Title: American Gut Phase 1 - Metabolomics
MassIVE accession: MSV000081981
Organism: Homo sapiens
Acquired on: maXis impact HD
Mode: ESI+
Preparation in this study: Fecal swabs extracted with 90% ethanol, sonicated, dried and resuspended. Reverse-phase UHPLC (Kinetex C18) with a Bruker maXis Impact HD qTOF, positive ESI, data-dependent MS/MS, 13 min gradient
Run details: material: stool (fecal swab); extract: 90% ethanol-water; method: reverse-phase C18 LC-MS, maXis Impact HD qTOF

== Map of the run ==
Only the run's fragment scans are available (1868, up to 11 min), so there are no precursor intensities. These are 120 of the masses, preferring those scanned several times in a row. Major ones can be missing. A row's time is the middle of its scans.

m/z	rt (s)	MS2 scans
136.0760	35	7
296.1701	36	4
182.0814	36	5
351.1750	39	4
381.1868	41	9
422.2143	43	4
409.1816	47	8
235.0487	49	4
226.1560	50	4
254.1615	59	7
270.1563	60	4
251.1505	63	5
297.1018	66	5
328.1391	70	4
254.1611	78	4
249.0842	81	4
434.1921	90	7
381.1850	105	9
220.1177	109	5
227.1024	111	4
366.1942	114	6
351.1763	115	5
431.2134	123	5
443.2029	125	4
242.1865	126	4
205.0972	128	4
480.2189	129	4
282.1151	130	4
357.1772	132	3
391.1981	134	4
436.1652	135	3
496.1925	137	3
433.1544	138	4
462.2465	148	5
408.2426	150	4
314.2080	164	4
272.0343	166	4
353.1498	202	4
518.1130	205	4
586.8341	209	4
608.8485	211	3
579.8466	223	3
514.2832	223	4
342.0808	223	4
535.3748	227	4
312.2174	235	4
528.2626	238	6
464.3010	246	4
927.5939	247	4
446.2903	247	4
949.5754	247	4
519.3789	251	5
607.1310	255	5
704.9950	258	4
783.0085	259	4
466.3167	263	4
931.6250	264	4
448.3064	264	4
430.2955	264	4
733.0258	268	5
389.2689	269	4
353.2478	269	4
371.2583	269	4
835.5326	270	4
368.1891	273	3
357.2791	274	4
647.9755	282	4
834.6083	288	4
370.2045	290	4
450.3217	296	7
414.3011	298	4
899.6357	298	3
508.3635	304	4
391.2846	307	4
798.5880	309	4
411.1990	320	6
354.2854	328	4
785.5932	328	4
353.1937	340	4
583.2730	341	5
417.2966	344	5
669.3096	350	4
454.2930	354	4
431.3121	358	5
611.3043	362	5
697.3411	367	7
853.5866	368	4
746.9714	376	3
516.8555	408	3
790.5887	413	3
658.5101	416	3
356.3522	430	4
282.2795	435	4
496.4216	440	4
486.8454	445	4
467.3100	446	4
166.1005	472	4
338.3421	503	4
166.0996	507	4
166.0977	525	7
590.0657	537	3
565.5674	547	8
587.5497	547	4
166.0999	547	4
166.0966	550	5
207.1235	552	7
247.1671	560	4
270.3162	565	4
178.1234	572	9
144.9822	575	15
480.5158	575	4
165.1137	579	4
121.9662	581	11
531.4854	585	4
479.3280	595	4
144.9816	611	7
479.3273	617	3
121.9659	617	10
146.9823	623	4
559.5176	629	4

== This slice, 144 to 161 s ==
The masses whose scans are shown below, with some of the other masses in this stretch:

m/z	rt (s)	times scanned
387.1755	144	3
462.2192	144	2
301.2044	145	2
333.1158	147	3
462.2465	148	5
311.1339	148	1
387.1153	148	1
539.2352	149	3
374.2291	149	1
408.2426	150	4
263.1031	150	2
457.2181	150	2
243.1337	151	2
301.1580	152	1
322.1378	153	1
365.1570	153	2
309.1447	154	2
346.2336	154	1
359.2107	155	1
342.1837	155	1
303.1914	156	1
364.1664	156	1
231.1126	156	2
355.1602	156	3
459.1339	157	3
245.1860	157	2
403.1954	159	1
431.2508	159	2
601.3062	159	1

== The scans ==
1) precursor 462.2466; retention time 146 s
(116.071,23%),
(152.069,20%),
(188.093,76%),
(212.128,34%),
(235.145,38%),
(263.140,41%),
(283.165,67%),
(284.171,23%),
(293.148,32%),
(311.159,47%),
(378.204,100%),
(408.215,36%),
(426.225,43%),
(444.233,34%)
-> C20H36N3O9+; most likely C20H35N3O9 as [M+H]+. No structure assigned.
Peak formulas, by exact mass:
m/z 426.225 C20H32N3O7+ loss of 2 H2O
m/z 408.215 C20H30N3O6+ loss of 3 H2O
m/z 378.204 C19H28N3O5+
m/z 235.145 C13H19N2O2+
m/z 212.128 C11H18NO3+
m/z 188.093 C8H14NO4+
m/z 116.071 C5H10NO2+
Ranked candidates for C20H35N3O9 [M+H]+:
CC(C)CC(NC(=O)C(C)NCC(=O)C(O)C(O)C(O)CO)C(=O)N1CCCC1C(=O)O (in silico): 0.11
CCC(C)C(NC(=O)C(C)NCC(=O)C(O)C(O)C(O)CO)C(=O)N1CCCC1C(=O)O (in silico): 0.04
not listed: 0.85

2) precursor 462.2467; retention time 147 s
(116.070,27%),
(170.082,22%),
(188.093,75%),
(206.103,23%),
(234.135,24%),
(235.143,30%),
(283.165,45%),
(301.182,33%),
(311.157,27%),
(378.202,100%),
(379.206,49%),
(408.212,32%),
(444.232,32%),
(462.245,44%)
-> C20H36N3O9+; most likely C20H35N3O9 as [M+H]+. No structure assigned.
Peak formulas, by exact mass:
m/z 462.245 C20H36N3O9+ (precursor)
m/z 378.202 C19H28N3O5+
m/z 283.165 C14H23N2O4+
m/z 206.103 C8H16NO5+
m/z 188.093 C8H14NO4+
m/z 170.082 C8H12NO3+
m/z 116.070 C5H10NO2+
Ranked candidates for C20H35N3O9 [M+H]+:
CC(C)CC(NC(=O)C(C)NCC(=O)C(O)C(O)C(O)CO)C(=O)N1CCCC1C(=O)O (in silico): 0.11
CCC(C)C(NC(=O)C(C)NCC(=O)C(O)C(O)C(O)CO)C(=O)N1CCCC1C(=O)O (in silico): 0.04
not listed: 0.85

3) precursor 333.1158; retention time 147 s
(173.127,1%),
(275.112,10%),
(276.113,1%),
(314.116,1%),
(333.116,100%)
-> Tentative composition C12H22NaO9+.

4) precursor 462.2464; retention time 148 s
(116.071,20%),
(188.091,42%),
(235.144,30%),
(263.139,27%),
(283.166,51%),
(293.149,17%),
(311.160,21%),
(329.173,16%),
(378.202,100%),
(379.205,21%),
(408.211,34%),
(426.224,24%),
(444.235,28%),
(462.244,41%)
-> C20H36N3O9+; most likely C20H35N3O9 as [M+H]+. No structure assigned.
Peak formulas, by exact mass:
m/z 462.244 C20H36N3O9+ (precursor)
m/z 444.235 C20H34N3O8+ loss of H2O
m/z 426.224 C20H32N3O7+ loss of 2 H2O
m/z 378.202 C19H28N3O5+
m/z 329.173 C18H23N3O3+•
m/z 311.160 C15H23N2O5+
m/z 283.166 C14H23N2O4+
m/z 235.144 C13H19N2O2+
m/z 188.091 C8H14NO4+
m/z 116.071 C5H10NO2+
Ranked candidates for C20H35N3O9 [M+H]+:
CC(C)CC(NC(=O)C(C)NCC(=O)C(O)C(O)C(O)CO)C(=O)N1CCCC1C(=O)O (in silico): 0.11
CCC(C)C(NC(=O)C(C)NCC(=O)C(O)C(O)C(O)CO)C(=O)N1CCCC1C(=O)O (in silico): 0.04
not listed: 0.85

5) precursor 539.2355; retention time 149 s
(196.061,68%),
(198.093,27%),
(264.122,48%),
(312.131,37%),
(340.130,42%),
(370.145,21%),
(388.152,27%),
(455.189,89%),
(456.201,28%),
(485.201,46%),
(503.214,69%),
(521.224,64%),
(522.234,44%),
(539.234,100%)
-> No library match. No formula scored well. Neutral losses: 2 H2O to 503.214.

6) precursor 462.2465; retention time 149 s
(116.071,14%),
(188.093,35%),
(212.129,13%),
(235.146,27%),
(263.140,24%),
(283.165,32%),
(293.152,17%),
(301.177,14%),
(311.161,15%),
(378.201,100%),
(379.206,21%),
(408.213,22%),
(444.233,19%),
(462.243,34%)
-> C20H36N3O9+; most likely C20H35N3O9 as [M+H]+. No structure assigned.
Peak formulas, by exact mass:
m/z 462.243 C20H36N3O9+ (precursor)
m/z 408.213 C20H30N3O6+ loss of 3 H2O
m/z 311.161 C15H23N2O5+
m/z 301.177 C14H25N2O5+
m/z 283.165 C14H23N2O4+
m/z 212.129 C11H18NO3+
m/z 188.093 C8H14NO4+
m/z 116.071 C5H10NO2+
Ranked candidates for C20H35N3O9 [M+H]+:
CC(C)CC(NC(=O)C(C)NCC(=O)C(O)C(O)C(O)CO)C(=O)N1CCCC1C(=O)O (in silico): 0.11
CCC(C)C(NC(=O)C(C)NCC(=O)C(O)C(O)C(O)CO)C(=O)N1CCCC1C(=O)O (in silico): 0.04
not listed: 0.85

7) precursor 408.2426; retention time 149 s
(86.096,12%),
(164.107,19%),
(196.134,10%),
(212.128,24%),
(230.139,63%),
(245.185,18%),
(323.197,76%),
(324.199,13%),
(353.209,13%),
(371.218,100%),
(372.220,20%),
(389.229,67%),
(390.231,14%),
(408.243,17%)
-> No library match. No formula scored well. Fragments with one fitting formula: 164.107 C10H14NO+, 86.096 C5H12N+.

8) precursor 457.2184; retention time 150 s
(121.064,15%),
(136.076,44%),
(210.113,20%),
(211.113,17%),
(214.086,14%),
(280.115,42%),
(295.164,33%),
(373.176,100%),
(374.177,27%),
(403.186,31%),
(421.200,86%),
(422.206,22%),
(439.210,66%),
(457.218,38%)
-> C21H33N2O9+; most likely C21H32N2O9 as [M+H]+. No structure assigned. Class: Carboxylic acids and derivatives.
Peak formulas, by exact mass:
m/z 457.218 C21H33N2O9+ (precursor)
m/z 422.206 C21H30N2O7+•
m/z 403.186 C21H27N2O6+ loss of 3 H2O
m/z 373.176 C20H25N2O5+
m/z 214.086 C13H12NO2+
m/z 211.113 C15H15O+
m/z 210.113 C11H16NO3+
m/z 136.076 C8H10NO+
m/z 121.064 C8H9O+

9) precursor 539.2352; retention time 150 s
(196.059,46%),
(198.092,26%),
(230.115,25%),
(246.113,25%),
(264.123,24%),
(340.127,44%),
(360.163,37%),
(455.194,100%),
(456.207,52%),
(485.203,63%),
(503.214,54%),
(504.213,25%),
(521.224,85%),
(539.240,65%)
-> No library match. No formula scored well. Neutral losses: 2 H2O to 503.214.

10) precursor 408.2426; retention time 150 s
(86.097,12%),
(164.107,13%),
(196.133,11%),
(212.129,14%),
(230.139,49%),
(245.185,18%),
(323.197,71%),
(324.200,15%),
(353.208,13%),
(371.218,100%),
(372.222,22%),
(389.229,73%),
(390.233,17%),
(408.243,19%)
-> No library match. No formula scored well. Fragments with one fitting formula: 164.107 C10H14NO+, 86.097 C5H12N+.

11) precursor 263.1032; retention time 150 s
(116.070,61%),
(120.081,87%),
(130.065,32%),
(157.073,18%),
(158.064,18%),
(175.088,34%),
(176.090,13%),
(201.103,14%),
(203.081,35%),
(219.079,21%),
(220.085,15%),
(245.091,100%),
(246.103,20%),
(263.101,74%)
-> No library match. No formula scored well. Fragments with one fitting formula: 130.065 C9H8N+, 120.081 C8H10N+. Possible markers: 130.065 (indole methylene), 120.081 (phenylalanine immonium).

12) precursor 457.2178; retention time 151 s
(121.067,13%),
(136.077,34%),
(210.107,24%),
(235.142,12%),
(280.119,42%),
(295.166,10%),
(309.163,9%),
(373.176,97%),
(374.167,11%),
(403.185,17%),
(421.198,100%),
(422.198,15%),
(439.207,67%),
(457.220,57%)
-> C21H33N2O9+; most likely C21H32N2O9 as [M+H]+. No structure assigned. Class: Carboxylic acids and derivatives.
Peak formulas, by exact mass:
m/z 439.207 C21H31N2O8+ loss of H2O
m/z 421.198 C21H29N2O7+ loss of 2 H2O
m/z 403.185 C18H29NO9+•
m/z 373.176 C20H25N2O5+
m/z 295.166 C15H23N2O4+
m/z 280.119 C14H18NO5+
m/z 136.077 C8H10NO+

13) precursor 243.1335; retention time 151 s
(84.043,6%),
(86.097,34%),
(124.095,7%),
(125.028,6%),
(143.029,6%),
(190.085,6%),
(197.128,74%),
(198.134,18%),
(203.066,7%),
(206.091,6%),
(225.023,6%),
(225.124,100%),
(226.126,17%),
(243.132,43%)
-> C11H19N2O4+; most likely C11H18N2O4 as [M+H]+. No structure assigned.
Peak formulas, by exact mass:
m/z 243.132 C11H19N2O4+ (precursor)
m/z 225.124 C11H17N2O3+ loss of H2O
m/z 197.128 C10H17N2O2+ loss of CH2O2
m/z 86.097 C5H12N+
Ranked candidates for C11H18N2O4 [M+H]+:
Pyroglutamylleucine, CC(C)CC(NC(=O)C1CCC(=O)N1)C(=O)O: 0.11
CCC(C)C1NC(=O)CNC(=O)C(C)OC1=O (in silico): 0.05
PyroglutamylIsoleucine, CCC(C)C(NC(=O)C1CCC(=O)N1)C(=O)O: 0.04
not listed: 0.80

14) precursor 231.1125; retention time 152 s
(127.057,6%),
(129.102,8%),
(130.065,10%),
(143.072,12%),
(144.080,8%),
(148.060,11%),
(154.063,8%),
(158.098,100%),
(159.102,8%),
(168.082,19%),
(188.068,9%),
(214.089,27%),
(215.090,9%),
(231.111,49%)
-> Likely Tetrahydroharman-3-carboxylic acid, CC1NC(C(=O)O)Cc2c1[nH]c1ccccc21 (C13H14N2O2, [M+H]+). Class: Harmala alkaloids. This scan alone may not settle the call.
Peak formulas, by exact mass:
m/z 231.111 C13H15N2O2+ (precursor)
m/z 168.082 C12H10N+ loss of CH5NO2
m/z 158.098 C11H12N+ loss of C2H3NO2
m/z 144.080 C10H10N+ loss of C3H5NO2
m/z 130.065 C9H8N+ indolylmethyl (quinolinium)
Ranked candidates for C13H14N2O2 [M+H]+:
Tetrahydroharman-3-carboxylic acid, CC1NC(C(=O)O)Cc2c1[nH]c1ccccc21: 0.77
not listed: 0.23

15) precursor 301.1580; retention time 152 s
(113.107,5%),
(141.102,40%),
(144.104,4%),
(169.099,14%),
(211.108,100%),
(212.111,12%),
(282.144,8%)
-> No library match. Candidate ion formulas, none certain: C14H25N2O3S+ 0.62. If right, neutral C14H24N2O3S, [M+H]+. If C14H25N2O3S+: fragment formulas: 211.108 C10H15N2O3+, 141.102 C7H13N2O+, 113.107 C6H13N2+.

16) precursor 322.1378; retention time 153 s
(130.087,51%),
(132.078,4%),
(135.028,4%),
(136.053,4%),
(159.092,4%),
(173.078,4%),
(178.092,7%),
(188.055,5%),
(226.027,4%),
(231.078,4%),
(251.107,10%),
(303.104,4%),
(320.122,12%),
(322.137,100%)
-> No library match. No formula scored well. Fragments with one fitting formula: 159.092 C10H11N2+, 130.087 C6H12NO2+.

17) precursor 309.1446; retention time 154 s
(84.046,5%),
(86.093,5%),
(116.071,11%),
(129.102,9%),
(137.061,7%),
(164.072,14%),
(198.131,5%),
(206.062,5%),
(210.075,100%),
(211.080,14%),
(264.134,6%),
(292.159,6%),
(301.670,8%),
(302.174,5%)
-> Composition C15H21N2O5+; not identified further. This scan alone may not settle the call.

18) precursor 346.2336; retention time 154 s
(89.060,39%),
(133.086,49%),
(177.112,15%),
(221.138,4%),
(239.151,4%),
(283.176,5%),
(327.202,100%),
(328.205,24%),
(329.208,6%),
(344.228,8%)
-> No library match. No formula scored well. Fragments with one fitting formula: 133.086 C6H13O3+, 89.060 C4H9O2+. Possible markers: 133.086 (polyethylene glycol unit), 89.060 (polyethylene glycol unit).

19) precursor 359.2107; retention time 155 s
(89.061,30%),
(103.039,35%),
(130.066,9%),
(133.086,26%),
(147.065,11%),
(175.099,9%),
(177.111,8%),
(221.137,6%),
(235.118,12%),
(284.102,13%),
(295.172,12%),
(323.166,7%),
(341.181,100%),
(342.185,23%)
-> Reads as magnesium adduct ion (MgC17H35O4S+).

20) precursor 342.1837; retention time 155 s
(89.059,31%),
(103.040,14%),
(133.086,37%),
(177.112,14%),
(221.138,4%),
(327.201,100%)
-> Reads as magnesium adduct ion (MgC18H28N3S+).

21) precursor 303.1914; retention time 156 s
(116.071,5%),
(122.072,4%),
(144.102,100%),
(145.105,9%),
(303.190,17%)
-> C14H27N2O5+; most likely C14H26N2O5 as [M+H]+. No structure assigned. Class: Carboxylic acids and derivatives.
Peak formulas, by exact mass:
m/z 303.190 C14H27N2O5+ (precursor)
m/z 144.102 C7H14NO2+
m/z 116.071 C5H10NO2+

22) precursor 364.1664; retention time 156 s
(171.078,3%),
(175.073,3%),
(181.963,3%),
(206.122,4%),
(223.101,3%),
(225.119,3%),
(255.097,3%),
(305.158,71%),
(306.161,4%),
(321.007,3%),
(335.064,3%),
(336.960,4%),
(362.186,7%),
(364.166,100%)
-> Tentative composition C21H22N3O3+. This scan alone may not settle the call.

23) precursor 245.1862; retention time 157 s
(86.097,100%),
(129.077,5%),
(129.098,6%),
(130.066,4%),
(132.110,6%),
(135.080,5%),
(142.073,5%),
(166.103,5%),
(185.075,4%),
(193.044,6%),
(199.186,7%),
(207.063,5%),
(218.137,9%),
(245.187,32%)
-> C12H25N2O3+; most likely C12H24N2O3 as [M+H]+. No structure assigned. Class: Carboxylic acids and derivatives.
Peak formulas, by exact mass:
m/z 245.187 C12H25N2O3+ (precursor)
m/z 135.080 C9H11O+
m/z 130.066 C9H8N+
m/z 86.097 C5H12N+
Ranked candidates for C12H24N2O3 [M+H]+:
Leucylleucine, CC(C)CC(N)C(=O)NC(CC(C)C)C(=O)O: 0.12
H-Leu-Ile-OH, CCC(C)C(NC(=O)C(N)CC(C)C)C(=O)O: 0.09
H-Ile-Leu-OH, CCC(C)C(N)C(=O)NC(CC(C)C)C(=O)O: 0.05
not listed: 0.74

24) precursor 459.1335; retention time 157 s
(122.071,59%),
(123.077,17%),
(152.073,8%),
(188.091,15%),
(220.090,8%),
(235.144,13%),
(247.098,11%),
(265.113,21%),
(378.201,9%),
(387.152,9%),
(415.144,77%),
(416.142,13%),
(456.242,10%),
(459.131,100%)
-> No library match. Candidate ion formulas, none certain: C21H23N4O6S+ 0.31. Neutral losses: CO2 to 415.144. Fragments with one fitting formula: 122.071 C6H8N3+.

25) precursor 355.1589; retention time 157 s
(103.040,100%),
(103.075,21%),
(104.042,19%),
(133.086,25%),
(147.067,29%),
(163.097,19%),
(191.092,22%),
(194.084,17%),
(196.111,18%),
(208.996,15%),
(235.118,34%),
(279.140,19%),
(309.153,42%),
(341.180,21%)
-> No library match. No formula scored well. Fragments with one fitting formula: 163.097 C7H15O4+, 147.067 C7H7N4+, 133.086 C6H13O3+, 103.075 C5H11O2+. Possible markers: 133.086 (polyethylene glycol unit).

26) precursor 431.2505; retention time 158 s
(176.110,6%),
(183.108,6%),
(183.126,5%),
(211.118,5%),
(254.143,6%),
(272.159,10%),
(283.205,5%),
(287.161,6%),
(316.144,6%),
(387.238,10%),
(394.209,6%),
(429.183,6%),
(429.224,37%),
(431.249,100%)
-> Tentative composition C19H35N4O7+. This scan alone may not settle the call.

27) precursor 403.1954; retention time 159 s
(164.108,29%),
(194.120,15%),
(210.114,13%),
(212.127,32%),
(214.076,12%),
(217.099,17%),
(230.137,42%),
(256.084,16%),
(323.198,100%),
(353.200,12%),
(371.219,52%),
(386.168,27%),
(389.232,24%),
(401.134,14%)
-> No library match. No formula scored well. Neutral losses: NH3 to 386.168.

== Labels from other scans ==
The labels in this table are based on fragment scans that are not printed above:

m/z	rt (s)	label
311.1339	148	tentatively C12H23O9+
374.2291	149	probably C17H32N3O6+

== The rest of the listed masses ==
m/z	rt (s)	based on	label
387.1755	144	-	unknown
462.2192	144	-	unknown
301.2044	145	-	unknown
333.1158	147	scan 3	tentatively C12H22NaO9+
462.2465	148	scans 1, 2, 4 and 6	probably C20H35N3O9 [M+H]+
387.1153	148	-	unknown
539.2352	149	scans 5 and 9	unknown
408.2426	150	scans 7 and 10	unknown
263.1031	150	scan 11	unknown
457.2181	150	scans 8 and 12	probably C21H32N2O9 [M+H]+
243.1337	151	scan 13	probably C11H18N2O4 [M+H]+
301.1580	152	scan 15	unknown
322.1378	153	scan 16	unknown
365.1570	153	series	likely a PEG-type polymer or detergent, in a series 44.026 Da apart in neutral mass
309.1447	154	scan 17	probably C15H21N2O5+
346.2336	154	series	likely a PEG-type polymer or detergent, in a series 44.026 Da apart in neutral mass
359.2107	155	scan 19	probably a magnesium adduct ion
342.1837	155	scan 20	probably a magnesium adduct ion
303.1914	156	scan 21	probably C14H26N2O5 [M+H]+
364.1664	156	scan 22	tentatively C21H22N3O3+
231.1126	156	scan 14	likely Tetrahydroharman-3-carboxylic acid, C13H14N2O2 [M+H]+
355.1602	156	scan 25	unknown
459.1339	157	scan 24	unknown
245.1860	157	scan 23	probably C12H24N2O3 [M+H]+
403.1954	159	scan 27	unknown
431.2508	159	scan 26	tentatively C19H35N4O7+
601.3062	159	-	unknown